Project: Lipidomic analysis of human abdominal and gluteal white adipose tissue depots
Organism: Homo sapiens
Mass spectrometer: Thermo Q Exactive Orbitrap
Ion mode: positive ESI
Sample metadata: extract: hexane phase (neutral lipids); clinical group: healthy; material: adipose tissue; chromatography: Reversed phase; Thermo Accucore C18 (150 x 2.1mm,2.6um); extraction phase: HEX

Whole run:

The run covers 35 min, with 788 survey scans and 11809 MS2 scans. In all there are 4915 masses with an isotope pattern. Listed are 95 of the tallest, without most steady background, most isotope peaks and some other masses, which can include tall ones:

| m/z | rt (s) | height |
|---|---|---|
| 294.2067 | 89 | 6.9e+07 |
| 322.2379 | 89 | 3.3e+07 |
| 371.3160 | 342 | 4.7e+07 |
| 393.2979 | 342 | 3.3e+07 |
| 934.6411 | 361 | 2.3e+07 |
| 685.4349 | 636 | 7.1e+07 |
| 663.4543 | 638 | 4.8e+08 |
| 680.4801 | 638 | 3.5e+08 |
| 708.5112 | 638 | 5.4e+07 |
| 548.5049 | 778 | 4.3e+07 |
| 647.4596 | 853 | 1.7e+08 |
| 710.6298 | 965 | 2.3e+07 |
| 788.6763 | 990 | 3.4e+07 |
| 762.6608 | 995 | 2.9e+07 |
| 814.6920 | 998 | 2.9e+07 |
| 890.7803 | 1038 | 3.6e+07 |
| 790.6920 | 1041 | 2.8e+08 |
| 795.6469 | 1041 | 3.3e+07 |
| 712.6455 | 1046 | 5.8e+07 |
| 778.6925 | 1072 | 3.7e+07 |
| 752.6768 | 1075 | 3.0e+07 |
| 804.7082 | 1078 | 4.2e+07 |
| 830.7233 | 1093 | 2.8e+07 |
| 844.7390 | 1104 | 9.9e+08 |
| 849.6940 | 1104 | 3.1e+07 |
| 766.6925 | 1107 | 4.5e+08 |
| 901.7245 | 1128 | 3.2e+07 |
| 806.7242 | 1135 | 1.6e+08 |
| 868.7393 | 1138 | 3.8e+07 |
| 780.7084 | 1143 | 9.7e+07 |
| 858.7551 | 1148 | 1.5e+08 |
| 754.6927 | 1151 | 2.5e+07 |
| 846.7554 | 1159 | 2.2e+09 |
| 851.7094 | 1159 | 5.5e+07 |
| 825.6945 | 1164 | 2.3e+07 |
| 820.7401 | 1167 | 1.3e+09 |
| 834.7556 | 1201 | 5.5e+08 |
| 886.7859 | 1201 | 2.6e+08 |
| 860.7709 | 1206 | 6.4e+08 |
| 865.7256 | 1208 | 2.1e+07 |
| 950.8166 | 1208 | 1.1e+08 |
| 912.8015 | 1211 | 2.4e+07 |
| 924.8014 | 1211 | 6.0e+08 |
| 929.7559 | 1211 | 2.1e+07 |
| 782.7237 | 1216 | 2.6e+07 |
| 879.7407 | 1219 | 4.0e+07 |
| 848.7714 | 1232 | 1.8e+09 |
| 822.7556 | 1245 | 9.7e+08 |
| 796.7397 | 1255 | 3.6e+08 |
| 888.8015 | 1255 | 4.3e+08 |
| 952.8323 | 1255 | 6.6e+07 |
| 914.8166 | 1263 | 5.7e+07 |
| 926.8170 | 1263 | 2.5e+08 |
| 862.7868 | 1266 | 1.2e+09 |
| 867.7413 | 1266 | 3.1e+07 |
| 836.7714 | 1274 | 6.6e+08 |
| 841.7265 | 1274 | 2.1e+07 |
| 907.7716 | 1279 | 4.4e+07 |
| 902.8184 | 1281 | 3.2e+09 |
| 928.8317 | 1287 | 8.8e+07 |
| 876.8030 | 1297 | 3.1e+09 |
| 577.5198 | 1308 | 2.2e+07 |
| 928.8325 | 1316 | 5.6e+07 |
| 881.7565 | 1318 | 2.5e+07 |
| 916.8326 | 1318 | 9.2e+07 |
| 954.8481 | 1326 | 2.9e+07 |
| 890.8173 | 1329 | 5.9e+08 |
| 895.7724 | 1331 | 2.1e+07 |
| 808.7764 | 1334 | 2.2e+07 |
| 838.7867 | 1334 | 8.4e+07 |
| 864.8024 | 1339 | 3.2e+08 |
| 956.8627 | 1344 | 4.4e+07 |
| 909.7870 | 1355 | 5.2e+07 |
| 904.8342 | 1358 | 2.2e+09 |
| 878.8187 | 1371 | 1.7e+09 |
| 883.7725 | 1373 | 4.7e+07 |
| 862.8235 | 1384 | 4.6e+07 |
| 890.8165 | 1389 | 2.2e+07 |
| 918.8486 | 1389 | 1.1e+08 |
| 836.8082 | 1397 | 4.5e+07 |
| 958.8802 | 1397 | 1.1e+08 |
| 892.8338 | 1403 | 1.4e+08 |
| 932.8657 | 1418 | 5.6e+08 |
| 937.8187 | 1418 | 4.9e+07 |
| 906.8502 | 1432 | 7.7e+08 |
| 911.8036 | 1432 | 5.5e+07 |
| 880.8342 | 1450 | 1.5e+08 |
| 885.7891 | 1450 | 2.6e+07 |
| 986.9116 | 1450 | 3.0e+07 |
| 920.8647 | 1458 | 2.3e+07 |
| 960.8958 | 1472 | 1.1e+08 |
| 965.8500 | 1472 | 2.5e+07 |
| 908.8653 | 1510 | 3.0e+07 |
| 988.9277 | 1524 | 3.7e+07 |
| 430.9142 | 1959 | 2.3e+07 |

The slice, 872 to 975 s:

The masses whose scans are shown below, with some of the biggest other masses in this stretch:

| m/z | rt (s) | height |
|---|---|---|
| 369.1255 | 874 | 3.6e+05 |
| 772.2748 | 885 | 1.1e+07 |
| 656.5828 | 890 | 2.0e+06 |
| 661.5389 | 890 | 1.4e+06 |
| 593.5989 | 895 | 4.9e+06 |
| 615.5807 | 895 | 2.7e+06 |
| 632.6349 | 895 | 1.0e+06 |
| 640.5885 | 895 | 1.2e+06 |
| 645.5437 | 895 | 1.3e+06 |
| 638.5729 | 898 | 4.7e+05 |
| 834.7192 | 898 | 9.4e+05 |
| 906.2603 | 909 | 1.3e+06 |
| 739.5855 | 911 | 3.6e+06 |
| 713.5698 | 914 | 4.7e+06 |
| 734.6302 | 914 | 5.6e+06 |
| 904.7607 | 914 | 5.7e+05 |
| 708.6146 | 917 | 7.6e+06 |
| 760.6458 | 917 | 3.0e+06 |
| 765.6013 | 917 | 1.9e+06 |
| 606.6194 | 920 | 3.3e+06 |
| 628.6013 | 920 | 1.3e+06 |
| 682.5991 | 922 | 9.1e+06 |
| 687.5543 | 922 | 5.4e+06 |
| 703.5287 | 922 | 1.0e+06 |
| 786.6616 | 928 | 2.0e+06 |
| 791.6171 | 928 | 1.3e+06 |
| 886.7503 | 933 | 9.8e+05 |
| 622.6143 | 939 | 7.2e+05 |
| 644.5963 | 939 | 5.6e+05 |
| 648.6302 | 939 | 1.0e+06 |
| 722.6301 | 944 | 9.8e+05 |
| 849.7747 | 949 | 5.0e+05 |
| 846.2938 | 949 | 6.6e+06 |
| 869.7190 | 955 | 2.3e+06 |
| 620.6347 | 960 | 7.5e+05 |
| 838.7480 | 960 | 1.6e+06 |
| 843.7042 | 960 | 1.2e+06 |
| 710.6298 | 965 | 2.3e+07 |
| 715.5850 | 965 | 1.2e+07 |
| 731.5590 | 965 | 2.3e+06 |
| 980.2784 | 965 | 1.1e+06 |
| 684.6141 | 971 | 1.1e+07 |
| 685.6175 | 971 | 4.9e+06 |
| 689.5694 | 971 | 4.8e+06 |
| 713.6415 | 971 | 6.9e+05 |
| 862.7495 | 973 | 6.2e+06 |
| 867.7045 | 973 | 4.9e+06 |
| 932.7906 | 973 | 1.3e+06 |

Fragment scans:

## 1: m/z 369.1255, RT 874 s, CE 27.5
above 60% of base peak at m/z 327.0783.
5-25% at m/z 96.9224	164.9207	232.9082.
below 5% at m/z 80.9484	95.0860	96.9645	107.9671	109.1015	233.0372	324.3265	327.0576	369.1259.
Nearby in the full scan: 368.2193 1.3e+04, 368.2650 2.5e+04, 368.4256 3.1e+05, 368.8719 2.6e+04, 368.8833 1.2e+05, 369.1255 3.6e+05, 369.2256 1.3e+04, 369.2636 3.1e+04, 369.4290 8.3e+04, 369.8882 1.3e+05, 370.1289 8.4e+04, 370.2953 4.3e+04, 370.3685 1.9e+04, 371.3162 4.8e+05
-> Ion C21H22O4P+, likely [M+H]+ of C21H21O4P; structure open.

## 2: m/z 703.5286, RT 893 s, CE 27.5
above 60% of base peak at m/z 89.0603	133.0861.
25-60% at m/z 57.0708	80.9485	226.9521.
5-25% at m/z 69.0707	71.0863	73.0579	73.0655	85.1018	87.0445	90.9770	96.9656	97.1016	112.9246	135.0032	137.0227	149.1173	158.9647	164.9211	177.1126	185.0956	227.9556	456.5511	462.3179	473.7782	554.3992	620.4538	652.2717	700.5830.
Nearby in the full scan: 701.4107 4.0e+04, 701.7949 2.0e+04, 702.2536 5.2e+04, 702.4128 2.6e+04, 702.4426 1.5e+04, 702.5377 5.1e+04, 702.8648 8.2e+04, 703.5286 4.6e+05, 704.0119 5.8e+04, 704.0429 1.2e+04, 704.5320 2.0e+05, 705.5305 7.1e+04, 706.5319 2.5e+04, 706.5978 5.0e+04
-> Ion formula probably C41H76KO6+.
Peaks: 185.0956 C8H18KO2+; 97.1016 C7H13+; 87.0445 C4H7O2+; 85.1018 C6H13+; 73.0655 C4H9O+; 71.0863 C5H11+; 69.0707 C5H9+; 57.0708 C4H9+

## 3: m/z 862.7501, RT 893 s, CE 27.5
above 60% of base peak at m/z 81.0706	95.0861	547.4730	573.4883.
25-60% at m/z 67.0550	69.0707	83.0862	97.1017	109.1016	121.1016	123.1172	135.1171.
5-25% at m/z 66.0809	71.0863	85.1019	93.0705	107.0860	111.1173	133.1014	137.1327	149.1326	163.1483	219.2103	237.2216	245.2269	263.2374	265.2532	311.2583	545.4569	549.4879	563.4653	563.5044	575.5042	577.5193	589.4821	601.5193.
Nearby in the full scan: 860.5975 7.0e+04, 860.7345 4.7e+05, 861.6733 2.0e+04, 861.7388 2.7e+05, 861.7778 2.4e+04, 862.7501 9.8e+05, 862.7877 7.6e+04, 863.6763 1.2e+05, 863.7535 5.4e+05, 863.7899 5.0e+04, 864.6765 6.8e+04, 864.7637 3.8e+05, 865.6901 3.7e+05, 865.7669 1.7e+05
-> The ion is C53H100NO7+. Estimated probability 0.93.
Peaks: 575.5042 C37H67O4+; 573.4883 C37H65O4+; 563.5044 C36H67O4+; 547.4730 C35H63O4+; 545.4569 C35H61O4+; 311.2583 C19H35O3+; 265.2532 C18H33O+; 263.2374 C18H31O+; 245.2269 C18H29+; 237.2216 C16H29O+; 163.1483 C12H19+; 137.1327 C10H17+; 133.1014 C10H13+; 111.1173 C8H15+; 109.1016 C8H13+; 107.0860 C8H11+; 97.1017 C7H13+; 95.0861 C7H11+; 93.0705 C7H9+; 85.1019 C6H13+; 83.0862 C6H11+; 81.0706 C6H9+; 71.0863 C5H11+; 69.0707 C5H9+; 67.0550 C5H7+

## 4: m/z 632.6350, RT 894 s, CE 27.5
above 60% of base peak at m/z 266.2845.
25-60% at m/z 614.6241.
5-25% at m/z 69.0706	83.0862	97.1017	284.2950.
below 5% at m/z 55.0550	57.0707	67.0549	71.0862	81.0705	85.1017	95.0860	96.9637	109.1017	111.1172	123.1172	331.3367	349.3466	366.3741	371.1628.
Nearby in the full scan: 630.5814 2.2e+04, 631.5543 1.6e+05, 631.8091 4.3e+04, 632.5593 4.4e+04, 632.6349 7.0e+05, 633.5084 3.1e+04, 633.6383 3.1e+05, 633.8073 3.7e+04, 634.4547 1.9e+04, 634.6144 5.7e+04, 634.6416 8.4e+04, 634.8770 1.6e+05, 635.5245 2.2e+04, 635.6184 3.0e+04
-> The ion is C42H82NO2+. Estimated probability 1.00.
Peaks: 614.6241 C42H80NO+ loss of H2O; 266.2845 C18H36N+; 97.1017 C7H13+; 95.0860 C7H11+; 83.0862 C6H11+; 69.0706 C5H9+

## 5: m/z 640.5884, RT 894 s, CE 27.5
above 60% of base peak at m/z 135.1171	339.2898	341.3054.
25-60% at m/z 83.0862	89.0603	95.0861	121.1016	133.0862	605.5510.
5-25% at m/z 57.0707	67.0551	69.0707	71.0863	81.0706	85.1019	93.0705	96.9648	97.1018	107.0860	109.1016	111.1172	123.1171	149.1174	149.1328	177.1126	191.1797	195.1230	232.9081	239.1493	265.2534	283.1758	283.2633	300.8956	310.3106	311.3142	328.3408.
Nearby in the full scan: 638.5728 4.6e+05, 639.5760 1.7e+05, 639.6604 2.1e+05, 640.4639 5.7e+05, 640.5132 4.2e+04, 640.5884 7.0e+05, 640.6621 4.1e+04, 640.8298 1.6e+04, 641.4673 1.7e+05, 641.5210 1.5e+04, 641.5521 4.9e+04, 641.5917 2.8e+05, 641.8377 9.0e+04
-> Ion C39H78NO5+, likely [M+NH4]+ of C39H74O5; structure open. Estimated probability 0.93.
Peaks: 605.5510 C39H73O4+ loss of H2O + NH3; 341.3054 C21H41O3+; 339.2898 C21H39O3+; 265.2534 C18H33O+; 195.1230 C8H19O5+; 191.1797 C14H23+; 111.1172 C8H15+; 109.1016 C8H13+; 107.0860 C8H11+; 97.1018 C7H13+; 95.0861 C7H11+; 93.0705 C7H9+; 85.1019 C6H13+; 83.0862 C6H11+; 81.0706 C6H9+; 71.0863 C5H11+; 69.0707 C5H9+; 67.0551 C5H7+; 57.0707 C4H9+

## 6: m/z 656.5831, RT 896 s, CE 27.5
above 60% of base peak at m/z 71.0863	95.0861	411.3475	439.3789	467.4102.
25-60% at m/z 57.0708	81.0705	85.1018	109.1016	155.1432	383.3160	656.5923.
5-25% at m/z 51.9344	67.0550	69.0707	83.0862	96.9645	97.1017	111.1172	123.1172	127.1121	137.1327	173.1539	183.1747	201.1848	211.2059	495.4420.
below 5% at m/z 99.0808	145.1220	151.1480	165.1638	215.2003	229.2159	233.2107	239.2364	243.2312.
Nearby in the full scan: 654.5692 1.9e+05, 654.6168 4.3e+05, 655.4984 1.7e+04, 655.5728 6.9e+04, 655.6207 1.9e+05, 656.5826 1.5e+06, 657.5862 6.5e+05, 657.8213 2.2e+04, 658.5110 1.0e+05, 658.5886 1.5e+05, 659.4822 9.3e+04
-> Level 3: TG 36:0 | C39H74O6 | [M+NH4]+.
Peaks: 656.5923 C39H78NO6+ (precursor); 495.4420 C31H59O4+; 467.4102 C29H55O4+; 439.3789 C27H51O4+; 411.3475 C25H47O4+; 383.3160 C23H43O4+; 211.2059 C14H27O+; 183.1747 C12H23O+; 173.1539 C10H21O2+; 155.1432 C10H19O+; 137.1327 C10H17+; 127.1121 C8H15O+; 111.1172 C8H15+; 109.1016 C8H13+; 97.1017 C7H13+; 95.0861 C7H11+; 85.1018 C6H13+; 83.0862 C6H11+; 81.0705 C6H9+; 71.0863 C5H11+; 69.0707 C5H9+; 67.0550 C5H7+; 57.0708 C4H9+

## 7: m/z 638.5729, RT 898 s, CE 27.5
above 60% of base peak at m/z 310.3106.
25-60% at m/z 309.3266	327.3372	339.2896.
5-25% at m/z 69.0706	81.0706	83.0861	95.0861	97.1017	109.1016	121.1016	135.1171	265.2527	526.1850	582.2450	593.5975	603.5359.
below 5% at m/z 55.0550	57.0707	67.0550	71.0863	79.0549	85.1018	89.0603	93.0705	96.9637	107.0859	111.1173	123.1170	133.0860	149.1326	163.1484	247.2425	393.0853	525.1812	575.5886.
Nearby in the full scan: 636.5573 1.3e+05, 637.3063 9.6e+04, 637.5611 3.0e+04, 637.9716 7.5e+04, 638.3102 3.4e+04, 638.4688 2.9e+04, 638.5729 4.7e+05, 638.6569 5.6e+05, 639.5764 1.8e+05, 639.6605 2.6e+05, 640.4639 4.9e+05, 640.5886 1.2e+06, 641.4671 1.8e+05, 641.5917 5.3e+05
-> The ion is C39H76NO5+. The spectrum may be mixed.

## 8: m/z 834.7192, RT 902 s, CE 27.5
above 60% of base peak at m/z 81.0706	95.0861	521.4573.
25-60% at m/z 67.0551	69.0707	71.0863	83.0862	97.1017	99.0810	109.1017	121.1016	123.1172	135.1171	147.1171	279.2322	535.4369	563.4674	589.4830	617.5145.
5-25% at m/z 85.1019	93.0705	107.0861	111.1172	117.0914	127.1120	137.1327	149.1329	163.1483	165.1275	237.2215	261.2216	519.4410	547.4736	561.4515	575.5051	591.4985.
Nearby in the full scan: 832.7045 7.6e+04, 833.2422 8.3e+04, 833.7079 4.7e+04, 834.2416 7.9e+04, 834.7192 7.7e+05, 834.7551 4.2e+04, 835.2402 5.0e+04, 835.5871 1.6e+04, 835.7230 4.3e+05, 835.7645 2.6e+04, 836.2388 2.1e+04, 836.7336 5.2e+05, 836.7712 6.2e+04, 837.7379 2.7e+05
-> The ion is C51H96NO7+. Estimated probability 0.90. Likely class: Glycerolipids.
Peaks: 617.5145 C39H69O5+; 575.5051 C37H67O4+; 563.4674 C35H63O5+; 547.4736 C35H63O4+; 535.4369 C33H59O5+; 521.4573 C33H61O4+; 279.2322 C18H31O2+; 261.2216 C18H29O+; 237.2215 C16H29O+; 165.1275 C11H17O+; 163.1483 C12H19+; 147.1171 C11H15+; 137.1327 C10H17+; 127.1120 C8H15O+; 117.0914 C6H13O2+; 111.1172 C8H15+; 109.1017 C8H13+; 107.0861 C8H11+; 99.0810 C6H11O+; 97.1017 C7H13+; 95.0861 C7H11+; 93.0705 C7H9+; 85.1019 C6H13+; 83.0862 C6H11+; 81.0706 C6H9+; 71.0863 C5H11+; 69.0707 C5H9+; 67.0551 C5H7+

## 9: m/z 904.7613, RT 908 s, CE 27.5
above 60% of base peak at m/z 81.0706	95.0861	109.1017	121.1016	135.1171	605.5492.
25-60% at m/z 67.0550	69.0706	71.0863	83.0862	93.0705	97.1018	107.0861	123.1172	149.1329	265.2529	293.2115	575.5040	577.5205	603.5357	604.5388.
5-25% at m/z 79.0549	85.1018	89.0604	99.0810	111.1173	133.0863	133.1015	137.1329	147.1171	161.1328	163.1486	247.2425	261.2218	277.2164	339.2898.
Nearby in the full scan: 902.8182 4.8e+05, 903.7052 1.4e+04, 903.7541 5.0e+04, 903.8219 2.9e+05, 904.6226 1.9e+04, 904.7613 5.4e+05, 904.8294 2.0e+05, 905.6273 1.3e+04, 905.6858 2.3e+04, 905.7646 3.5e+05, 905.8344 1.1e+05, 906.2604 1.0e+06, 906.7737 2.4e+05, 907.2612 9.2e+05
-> Ion formula probably C55H102NO8+. The call may need more than this one scan. Estimated probability 0.61.
Peaks: 603.5357 C39H71O4+; 577.5205 C37H69O4+; 575.5040 C37H67O4+; 339.2898 C21H39O3+; 293.2115 C18H29O3+; 277.2164 C18H29O2+; 265.2529 C18H33O+; 261.2218 C18H29O+; 247.2425 C18H31+; 163.1486 C12H19+; 161.1328 C12H17+; 147.1171 C11H15+; 137.1329 C10H17+; 133.1015 C10H13+; 111.1173 C8H15+; 109.1017 C8H13+; 107.0861 C8H11+; 99.0810 C6H11O+; 97.1018 C7H13+; 95.0861 C7H11+; 93.0705 C7H9+; 85.1018 C6H13+; 83.0862 C6H11+; 81.0706 C6H9+; 79.0549 C6H7+; 71.0863 C5H11+; 69.0706 C5H9+; 67.0550 C5H7+

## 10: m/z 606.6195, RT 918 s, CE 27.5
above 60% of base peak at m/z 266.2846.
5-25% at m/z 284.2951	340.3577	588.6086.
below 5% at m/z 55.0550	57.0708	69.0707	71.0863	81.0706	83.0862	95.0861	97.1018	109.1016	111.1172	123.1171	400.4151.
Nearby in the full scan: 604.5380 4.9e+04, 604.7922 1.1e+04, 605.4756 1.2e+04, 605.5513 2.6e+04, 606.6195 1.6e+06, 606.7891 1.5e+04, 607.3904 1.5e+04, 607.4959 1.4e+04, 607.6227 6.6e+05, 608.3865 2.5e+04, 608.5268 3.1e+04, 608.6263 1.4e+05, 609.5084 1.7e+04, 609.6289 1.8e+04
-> The ion is C40H80NO2+. Estimated probability 1.00.
Peaks: 588.6086 C40H78NO+ loss of H2O; 340.3577 C22H46NO+; 284.2951 C18H38NO+; 266.2846 C18H36N+; 97.1018 C7H13+; 83.0862 C6H11+; 69.0707 C5H9+

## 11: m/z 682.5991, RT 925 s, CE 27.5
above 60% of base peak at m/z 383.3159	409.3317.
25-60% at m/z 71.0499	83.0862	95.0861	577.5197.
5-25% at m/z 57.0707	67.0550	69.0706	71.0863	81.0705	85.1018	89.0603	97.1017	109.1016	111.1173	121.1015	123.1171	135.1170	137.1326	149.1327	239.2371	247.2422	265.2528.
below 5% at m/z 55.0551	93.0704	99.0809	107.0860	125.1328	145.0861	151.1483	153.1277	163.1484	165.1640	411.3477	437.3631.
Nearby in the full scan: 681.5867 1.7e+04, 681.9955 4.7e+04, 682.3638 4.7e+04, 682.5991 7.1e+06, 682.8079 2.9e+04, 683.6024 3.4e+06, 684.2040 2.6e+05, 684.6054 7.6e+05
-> This mass peaks at the same time as that of scan 2, and the two masses fit one molecule, C41H76O6, as [M+K]+ there and [M+NH4]+ here. The ion is then C41H80NO6+.
Peaks: 577.5197 C37H69O4+; 409.3317 C25H45O4+; 383.3159 C23H43O4+; 265.2528 C18H33O+; 247.2422 C18H31+; 239.2371 C16H31O+; 137.1326 C10H17+; 111.1173 C8H15+; 109.1016 C8H13+; 97.1017 C7H13+; 95.0861 C7H11+; 85.1018 C6H13+; 83.0862 C6H11+; 81.0705 C6H9+; 71.0863 C5H11+; 71.0499 C4H7O+; 69.0706 C5H9+; 67.0550 C5H7+; 57.0707 C4H9+

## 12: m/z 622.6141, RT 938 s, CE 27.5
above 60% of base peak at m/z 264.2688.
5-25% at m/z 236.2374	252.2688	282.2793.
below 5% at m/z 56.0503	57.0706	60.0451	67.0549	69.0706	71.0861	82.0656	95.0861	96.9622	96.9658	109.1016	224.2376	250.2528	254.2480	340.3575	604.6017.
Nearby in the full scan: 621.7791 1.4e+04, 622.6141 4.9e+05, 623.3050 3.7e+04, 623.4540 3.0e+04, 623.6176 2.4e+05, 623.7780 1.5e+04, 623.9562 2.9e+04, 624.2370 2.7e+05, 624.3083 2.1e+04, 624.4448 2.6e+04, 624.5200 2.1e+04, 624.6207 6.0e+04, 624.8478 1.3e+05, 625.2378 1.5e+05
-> Cer 18:1;O2/22:0, C40H79NO3, [M+H]+; ceramide by its class-specific fragments.
Peaks: 264.2688 C18H34N+; 252.2688 C17H34N+; 236.2374 C16H30N+

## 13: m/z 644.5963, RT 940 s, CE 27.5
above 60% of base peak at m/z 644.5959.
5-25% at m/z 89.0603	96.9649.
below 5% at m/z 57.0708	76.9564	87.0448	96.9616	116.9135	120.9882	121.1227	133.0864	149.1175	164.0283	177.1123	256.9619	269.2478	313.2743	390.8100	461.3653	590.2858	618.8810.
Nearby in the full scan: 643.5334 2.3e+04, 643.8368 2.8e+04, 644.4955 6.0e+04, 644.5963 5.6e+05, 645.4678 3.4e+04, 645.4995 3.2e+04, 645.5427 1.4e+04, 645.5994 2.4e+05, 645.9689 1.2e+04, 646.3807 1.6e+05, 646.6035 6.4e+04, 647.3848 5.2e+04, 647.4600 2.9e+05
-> Appears at about the same time as scan 12, and the two masses fit one molecule, C40H79NO3, as [M+H]+ there and [M+Na]+ here. That would make the ion C40H79NNaO3+.
Peaks: 644.5959 C40H79NNaO3+ (precursor); 313.2743 C19H37O3+; 269.2478 C17H33O2+; 87.0448 C4H7O2+; 57.0708 C4H9+

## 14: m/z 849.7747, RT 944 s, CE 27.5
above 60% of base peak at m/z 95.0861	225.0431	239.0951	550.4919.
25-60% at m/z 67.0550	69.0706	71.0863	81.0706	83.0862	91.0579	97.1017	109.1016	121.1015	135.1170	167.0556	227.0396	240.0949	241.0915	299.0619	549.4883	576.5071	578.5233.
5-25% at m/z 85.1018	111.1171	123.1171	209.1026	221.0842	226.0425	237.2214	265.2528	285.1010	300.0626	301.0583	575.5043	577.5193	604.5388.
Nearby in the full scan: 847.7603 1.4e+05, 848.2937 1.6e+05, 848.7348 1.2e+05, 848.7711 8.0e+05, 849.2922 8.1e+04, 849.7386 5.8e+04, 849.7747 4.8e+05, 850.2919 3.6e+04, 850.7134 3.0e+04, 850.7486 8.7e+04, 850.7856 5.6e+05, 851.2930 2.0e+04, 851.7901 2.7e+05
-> The ion is C53H102NO6+. The selected precursor is its M+1 isotope peak.

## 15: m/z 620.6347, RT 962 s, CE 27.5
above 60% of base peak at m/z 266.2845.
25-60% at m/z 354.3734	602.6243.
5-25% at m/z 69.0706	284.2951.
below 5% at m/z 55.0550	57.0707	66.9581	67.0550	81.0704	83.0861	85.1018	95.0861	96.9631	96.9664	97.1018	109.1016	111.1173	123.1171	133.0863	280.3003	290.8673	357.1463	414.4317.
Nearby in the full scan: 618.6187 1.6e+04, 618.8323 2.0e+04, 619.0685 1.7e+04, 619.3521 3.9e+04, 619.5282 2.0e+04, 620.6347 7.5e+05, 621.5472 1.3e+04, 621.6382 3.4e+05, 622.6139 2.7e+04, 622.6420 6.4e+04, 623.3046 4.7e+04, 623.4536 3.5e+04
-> The ion is C41H82NO2+. Estimated probability 1.00.
Candidates for C41H81NO2 [M+H]+, with the chance of each: CCCCCCCCCCCCCC=CC(O)C(C)NC(=O)CCCCCCCCCCCCCCCCCCCCCC (in silico): 0.21; other: 0.79
Peaks: 602.6243 C41H80NO+ loss of H2O; 354.3734 C23H48NO+; 284.2951 C18H38NO+; 266.2845 C18H36N+; 97.1018 C7H13+; 83.0861 C6H11+; 69.0706 C5H9+

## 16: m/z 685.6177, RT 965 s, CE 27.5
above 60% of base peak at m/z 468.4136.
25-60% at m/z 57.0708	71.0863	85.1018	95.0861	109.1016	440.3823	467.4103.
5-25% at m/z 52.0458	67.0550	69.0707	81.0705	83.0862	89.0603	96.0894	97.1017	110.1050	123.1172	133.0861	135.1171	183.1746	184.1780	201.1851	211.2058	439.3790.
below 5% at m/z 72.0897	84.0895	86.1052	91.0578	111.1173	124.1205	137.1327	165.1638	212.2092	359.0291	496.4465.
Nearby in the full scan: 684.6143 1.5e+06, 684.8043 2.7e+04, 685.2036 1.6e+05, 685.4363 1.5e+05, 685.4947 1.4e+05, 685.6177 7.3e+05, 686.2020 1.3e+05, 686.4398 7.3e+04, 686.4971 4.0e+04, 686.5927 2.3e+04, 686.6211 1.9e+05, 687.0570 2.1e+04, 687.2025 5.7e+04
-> The ion is C41H82NO6+. The selected precursor is its M+1 isotope peak. Estimated probability 0.98.

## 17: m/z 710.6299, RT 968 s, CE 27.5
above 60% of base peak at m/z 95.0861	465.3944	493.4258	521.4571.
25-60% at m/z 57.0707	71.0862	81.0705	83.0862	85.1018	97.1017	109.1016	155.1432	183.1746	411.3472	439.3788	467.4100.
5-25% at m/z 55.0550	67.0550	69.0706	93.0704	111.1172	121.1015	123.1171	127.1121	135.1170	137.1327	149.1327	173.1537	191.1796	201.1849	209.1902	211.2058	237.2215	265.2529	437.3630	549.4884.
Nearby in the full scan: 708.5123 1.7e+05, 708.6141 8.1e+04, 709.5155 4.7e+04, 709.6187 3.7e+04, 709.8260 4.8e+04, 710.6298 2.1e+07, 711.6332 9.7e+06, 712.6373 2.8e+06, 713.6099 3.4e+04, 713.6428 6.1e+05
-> [M+NH4]+ of TG 40:1, C43H80O6 (rule-based lipid annotation).
Peaks: 549.4884 C35H65O4+; 521.4571 C33H61O4+; 493.4258 C31H57O4+; 467.4100 C29H55O4+; 465.3944 C29H53O4+; 439.3788 C27H51O4+; 437.3630 C27H49O4+; 411.3472 C25H47O4+; 265.2529 C18H33O+; 237.2215 C16H29O+; 211.2058 C14H27O+; 209.1902 C14H25O+; 201.1849 C12H25O2+; 191.1796 C14H23+; 183.1746 C12H23O+; 173.1537 C10H21O2+; 155.1432 C10H19O+; 137.1327 C10H17+; 127.1121 C8H15O+; 111.1172 C8H15+; 109.1016 C8H13+; 97.1017 C7H13+; 95.0861 C7H11+; 93.0704 C7H9+; 85.1018 C6H13+; 83.0862 C6H11+; 81.0705 C6H9+; 71.0862 C5H11+; 69.0706 C5H9+; 67.0550 C5H7+; 57.0707 C4H9+; 55.0550 C4H7+

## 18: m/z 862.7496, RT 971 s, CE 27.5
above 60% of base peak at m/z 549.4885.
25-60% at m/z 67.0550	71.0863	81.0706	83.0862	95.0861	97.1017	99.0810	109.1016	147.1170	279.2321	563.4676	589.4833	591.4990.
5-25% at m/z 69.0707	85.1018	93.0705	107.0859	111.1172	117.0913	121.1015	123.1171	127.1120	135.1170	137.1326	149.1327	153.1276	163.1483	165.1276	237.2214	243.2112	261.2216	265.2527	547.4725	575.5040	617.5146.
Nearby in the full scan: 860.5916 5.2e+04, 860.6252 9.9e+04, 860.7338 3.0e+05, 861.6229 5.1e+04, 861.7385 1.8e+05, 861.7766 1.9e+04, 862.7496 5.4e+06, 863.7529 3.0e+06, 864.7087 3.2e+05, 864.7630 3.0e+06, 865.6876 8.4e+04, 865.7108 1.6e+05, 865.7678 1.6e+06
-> The ion is C53H100NO7+. Estimated probability 0.95. Likely class: Glycerolipids.
Peaks: 617.5146 C39H69O5+; 591.4990 C37H67O5+; 589.4833 C37H65O5+; 575.5040 C37H67O4+; 563.4676 C35H63O5+; 549.4885 C35H65O4+; 547.4725 C35H63O4+; 279.2321 C18H31O2+; 265.2527 C18H33O+; 261.2216 C18H29O+; 243.2112 C18H27+; 237.2214 C16H29O+; 165.1276 C11H17O+; 163.1483 C12H19+; 153.1276 C10H17O+; 147.1170 C11H15+; 137.1326 C10H17+; 127.1120 C8H15O+; 117.0913 C6H13O2+; 111.1172 C8H15+; 109.1016 C8H13+; 107.0859 C8H11+; 99.0810 C6H11O+; 97.1017 C7H13+; 95.0861 C7H11+; 93.0705 C7H9+; 85.1018 C6H13+; 83.0862 C6H11+; 81.0706 C6H9+; 71.0863 C5H11+; 69.0707 C5H9+; 67.0550 C5H7+

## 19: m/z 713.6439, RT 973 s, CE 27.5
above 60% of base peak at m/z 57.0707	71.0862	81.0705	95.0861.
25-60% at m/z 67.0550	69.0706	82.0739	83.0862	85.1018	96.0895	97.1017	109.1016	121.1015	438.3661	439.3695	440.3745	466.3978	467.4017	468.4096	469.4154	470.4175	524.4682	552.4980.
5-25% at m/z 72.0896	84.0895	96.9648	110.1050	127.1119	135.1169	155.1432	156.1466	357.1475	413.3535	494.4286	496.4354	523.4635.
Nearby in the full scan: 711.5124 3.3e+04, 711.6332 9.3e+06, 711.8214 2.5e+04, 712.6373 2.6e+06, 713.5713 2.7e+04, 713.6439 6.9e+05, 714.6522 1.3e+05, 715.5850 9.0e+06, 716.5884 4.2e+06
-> The ion is C42H85N2O6+. Another ion of the same compound would help confirm this. Estimated probability 0.90.
Peaks: 524.4682 C32H62NO4+; 440.3745 C26H50NO4+; 155.1432 C10H19O+; 127.1119 C8H15O+; 109.1016 C8H13+; 97.1017 C7H13+; 95.0861 C7H11+; 85.1018 C6H13+; 83.0862 C6H11+; 81.0705 C6H9+; 71.0862 C5H11+; 69.0706 C5H9+; 67.0550 C5H7+; 57.0707 C4H9+

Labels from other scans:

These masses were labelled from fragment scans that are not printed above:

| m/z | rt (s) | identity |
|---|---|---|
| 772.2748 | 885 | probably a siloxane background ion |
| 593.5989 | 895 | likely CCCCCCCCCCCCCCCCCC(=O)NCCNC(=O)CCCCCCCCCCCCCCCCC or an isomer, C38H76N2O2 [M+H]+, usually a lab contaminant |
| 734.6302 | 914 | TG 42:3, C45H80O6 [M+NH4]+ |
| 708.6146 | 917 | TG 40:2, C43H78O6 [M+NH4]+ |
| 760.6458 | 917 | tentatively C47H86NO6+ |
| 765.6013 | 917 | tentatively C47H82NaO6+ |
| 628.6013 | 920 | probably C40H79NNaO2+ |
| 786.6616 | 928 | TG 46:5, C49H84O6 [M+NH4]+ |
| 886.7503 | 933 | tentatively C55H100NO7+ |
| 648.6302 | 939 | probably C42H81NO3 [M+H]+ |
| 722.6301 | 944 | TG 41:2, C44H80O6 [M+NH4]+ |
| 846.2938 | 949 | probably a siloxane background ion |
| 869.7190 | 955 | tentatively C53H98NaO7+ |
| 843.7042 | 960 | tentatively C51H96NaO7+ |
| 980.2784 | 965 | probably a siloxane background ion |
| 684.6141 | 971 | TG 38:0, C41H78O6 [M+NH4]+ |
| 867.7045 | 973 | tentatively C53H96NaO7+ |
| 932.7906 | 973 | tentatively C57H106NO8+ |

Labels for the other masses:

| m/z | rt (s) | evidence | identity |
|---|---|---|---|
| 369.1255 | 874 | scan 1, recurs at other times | probably C21H21O4P [M+H]+ (perhaps background, or a peak's tail) |
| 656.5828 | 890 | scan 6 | TG 36:0, C39H74O6 [M+NH4]+ |
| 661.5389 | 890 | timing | probably [M+Na]+ of the molecule that gives 656.5828 (TG 36:0) |
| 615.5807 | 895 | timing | probably [M+Na]+ of the molecule that gives 593.5989 (C38H76N2O2), usually a lab contaminant |
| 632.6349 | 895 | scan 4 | C42H82NO2+ |
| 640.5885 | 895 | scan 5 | probably C39H74O5 [M+NH4]+ |
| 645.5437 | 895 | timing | probably [M+Na]+ of the molecule that gives 640.5885 (C39H74O5) |
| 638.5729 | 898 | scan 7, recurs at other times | probably C39H76NO5+ (the spectrum may be mixed) (perhaps background, or a peak's tail) |
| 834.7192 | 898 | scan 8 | C51H96NO7+ |
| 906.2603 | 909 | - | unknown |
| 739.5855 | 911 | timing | probably [M+Na]+ of the molecule that gives 734.6302 (TG 42:3) |
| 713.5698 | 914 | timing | probably [M+Na]+ of the molecule that gives 708.6146 (TG 40:2) |
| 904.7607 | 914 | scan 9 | tentatively C55H102NO8+ |
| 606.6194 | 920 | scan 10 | C40H80NO2+ |
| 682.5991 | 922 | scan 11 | probably C41H76O6 [M+NH4]+ |
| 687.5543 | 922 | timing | probably [M+Na]+ of the molecule that gives 682.5991 (C41H76O6) |
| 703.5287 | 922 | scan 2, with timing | probably [M+K]+ of the molecule that gives 682.5991 (C41H76O6) |
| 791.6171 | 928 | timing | probably [M+Na]+ of the molecule that gives 786.6616 (TG 46:5) |
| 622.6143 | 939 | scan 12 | Cer 18:1;O2/22:0, C40H79NO3 [M+H]+ |
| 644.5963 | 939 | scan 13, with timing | probably [M+Na]+ of the molecule that gives 622.6143 (Cer 18:1;O2/22:0) |
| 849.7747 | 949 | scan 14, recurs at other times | perhaps an isotope peak of C53H102NO6+ (perhaps background, or a peak's tail) |
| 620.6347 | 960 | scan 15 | C41H82NO2+ |
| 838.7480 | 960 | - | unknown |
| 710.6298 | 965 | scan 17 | TG 40:1, C43H80O6 [M+NH4]+ |
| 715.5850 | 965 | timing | probably [M+Na]+ of the molecule that gives 710.6298 (TG 40:1) |
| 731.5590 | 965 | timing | probably [M+K]+ of the molecule that gives 710.6298 (TG 40:1) |
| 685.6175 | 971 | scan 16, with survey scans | probably an isotope peak of 684.6141 |
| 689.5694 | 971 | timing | probably [M+Na]+ of the molecule that gives 684.6141 (TG 38:0) |
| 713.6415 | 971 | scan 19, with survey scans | probably an isotope peak of 710.6298, and not the ion that its scan alone suggests |
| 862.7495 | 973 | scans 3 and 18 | C53H100NO7+ |

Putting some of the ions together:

- At 890 s, 2 masses probably come from one molecule, TG 36:0 (C39H74O6): 656.5828 [M+NH4]+ and 661.5389 [M+Na]+.
- At 895 s, 2 masses probably come from one molecule, likely CCCCCCCCCCCCCCCCCC(=O)NCCNC(=O)CCCCCCCCCCCCCCCCC or an isomer (C38H76N2O2), usually a lab contaminant: 593.5989 [M+H]+ and 615.5807 [M+Na]+.
- At 895 s, 2 masses probably come from one molecule, C39H74O5: 640.5885 [M+NH4]+ and 645.5437 [M+Na]+.
- At 914 s, 2 masses probably come from one molecule, TG 42:3 (C45H80O6): 734.6302 [M+NH4]+ and 739.5855 [M+Na]+.
- At 917 s, 2 masses probably come from one molecule, TG 40:2 (C43H78O6): 708.6146 [M+NH4]+ and 713.5698 [M+Na]+.
- At 922 s, 3 masses probably come from one molecule, C41H76O6: 682.5991 [M+NH4]+, 687.5543 [M+Na]+ and 703.5287 [M+K]+.
- At 928 s, 2 masses probably come from one molecule, TG 46:5 (C49H84O6): 786.6616 [M+NH4]+ and 791.6171 [M+Na]+.
- At 939 s, 2 masses probably come from one molecule, Cer 18:1;O2/22:0 (C40H79NO3): 622.6143 [M+H]+ and 644.5963 [M+Na]+.
- At 965 s, 3 masses probably come from one molecule, TG 40:1 (C43H80O6): 710.6298 [M+NH4]+, 715.5850 [M+Na]+ and 731.5590 [M+K]+.
- At 971 s, 2 masses probably come from one molecule, TG 38:0 (C41H78O6): 684.6141 [M+NH4]+ and 689.5694 [M+Na]+.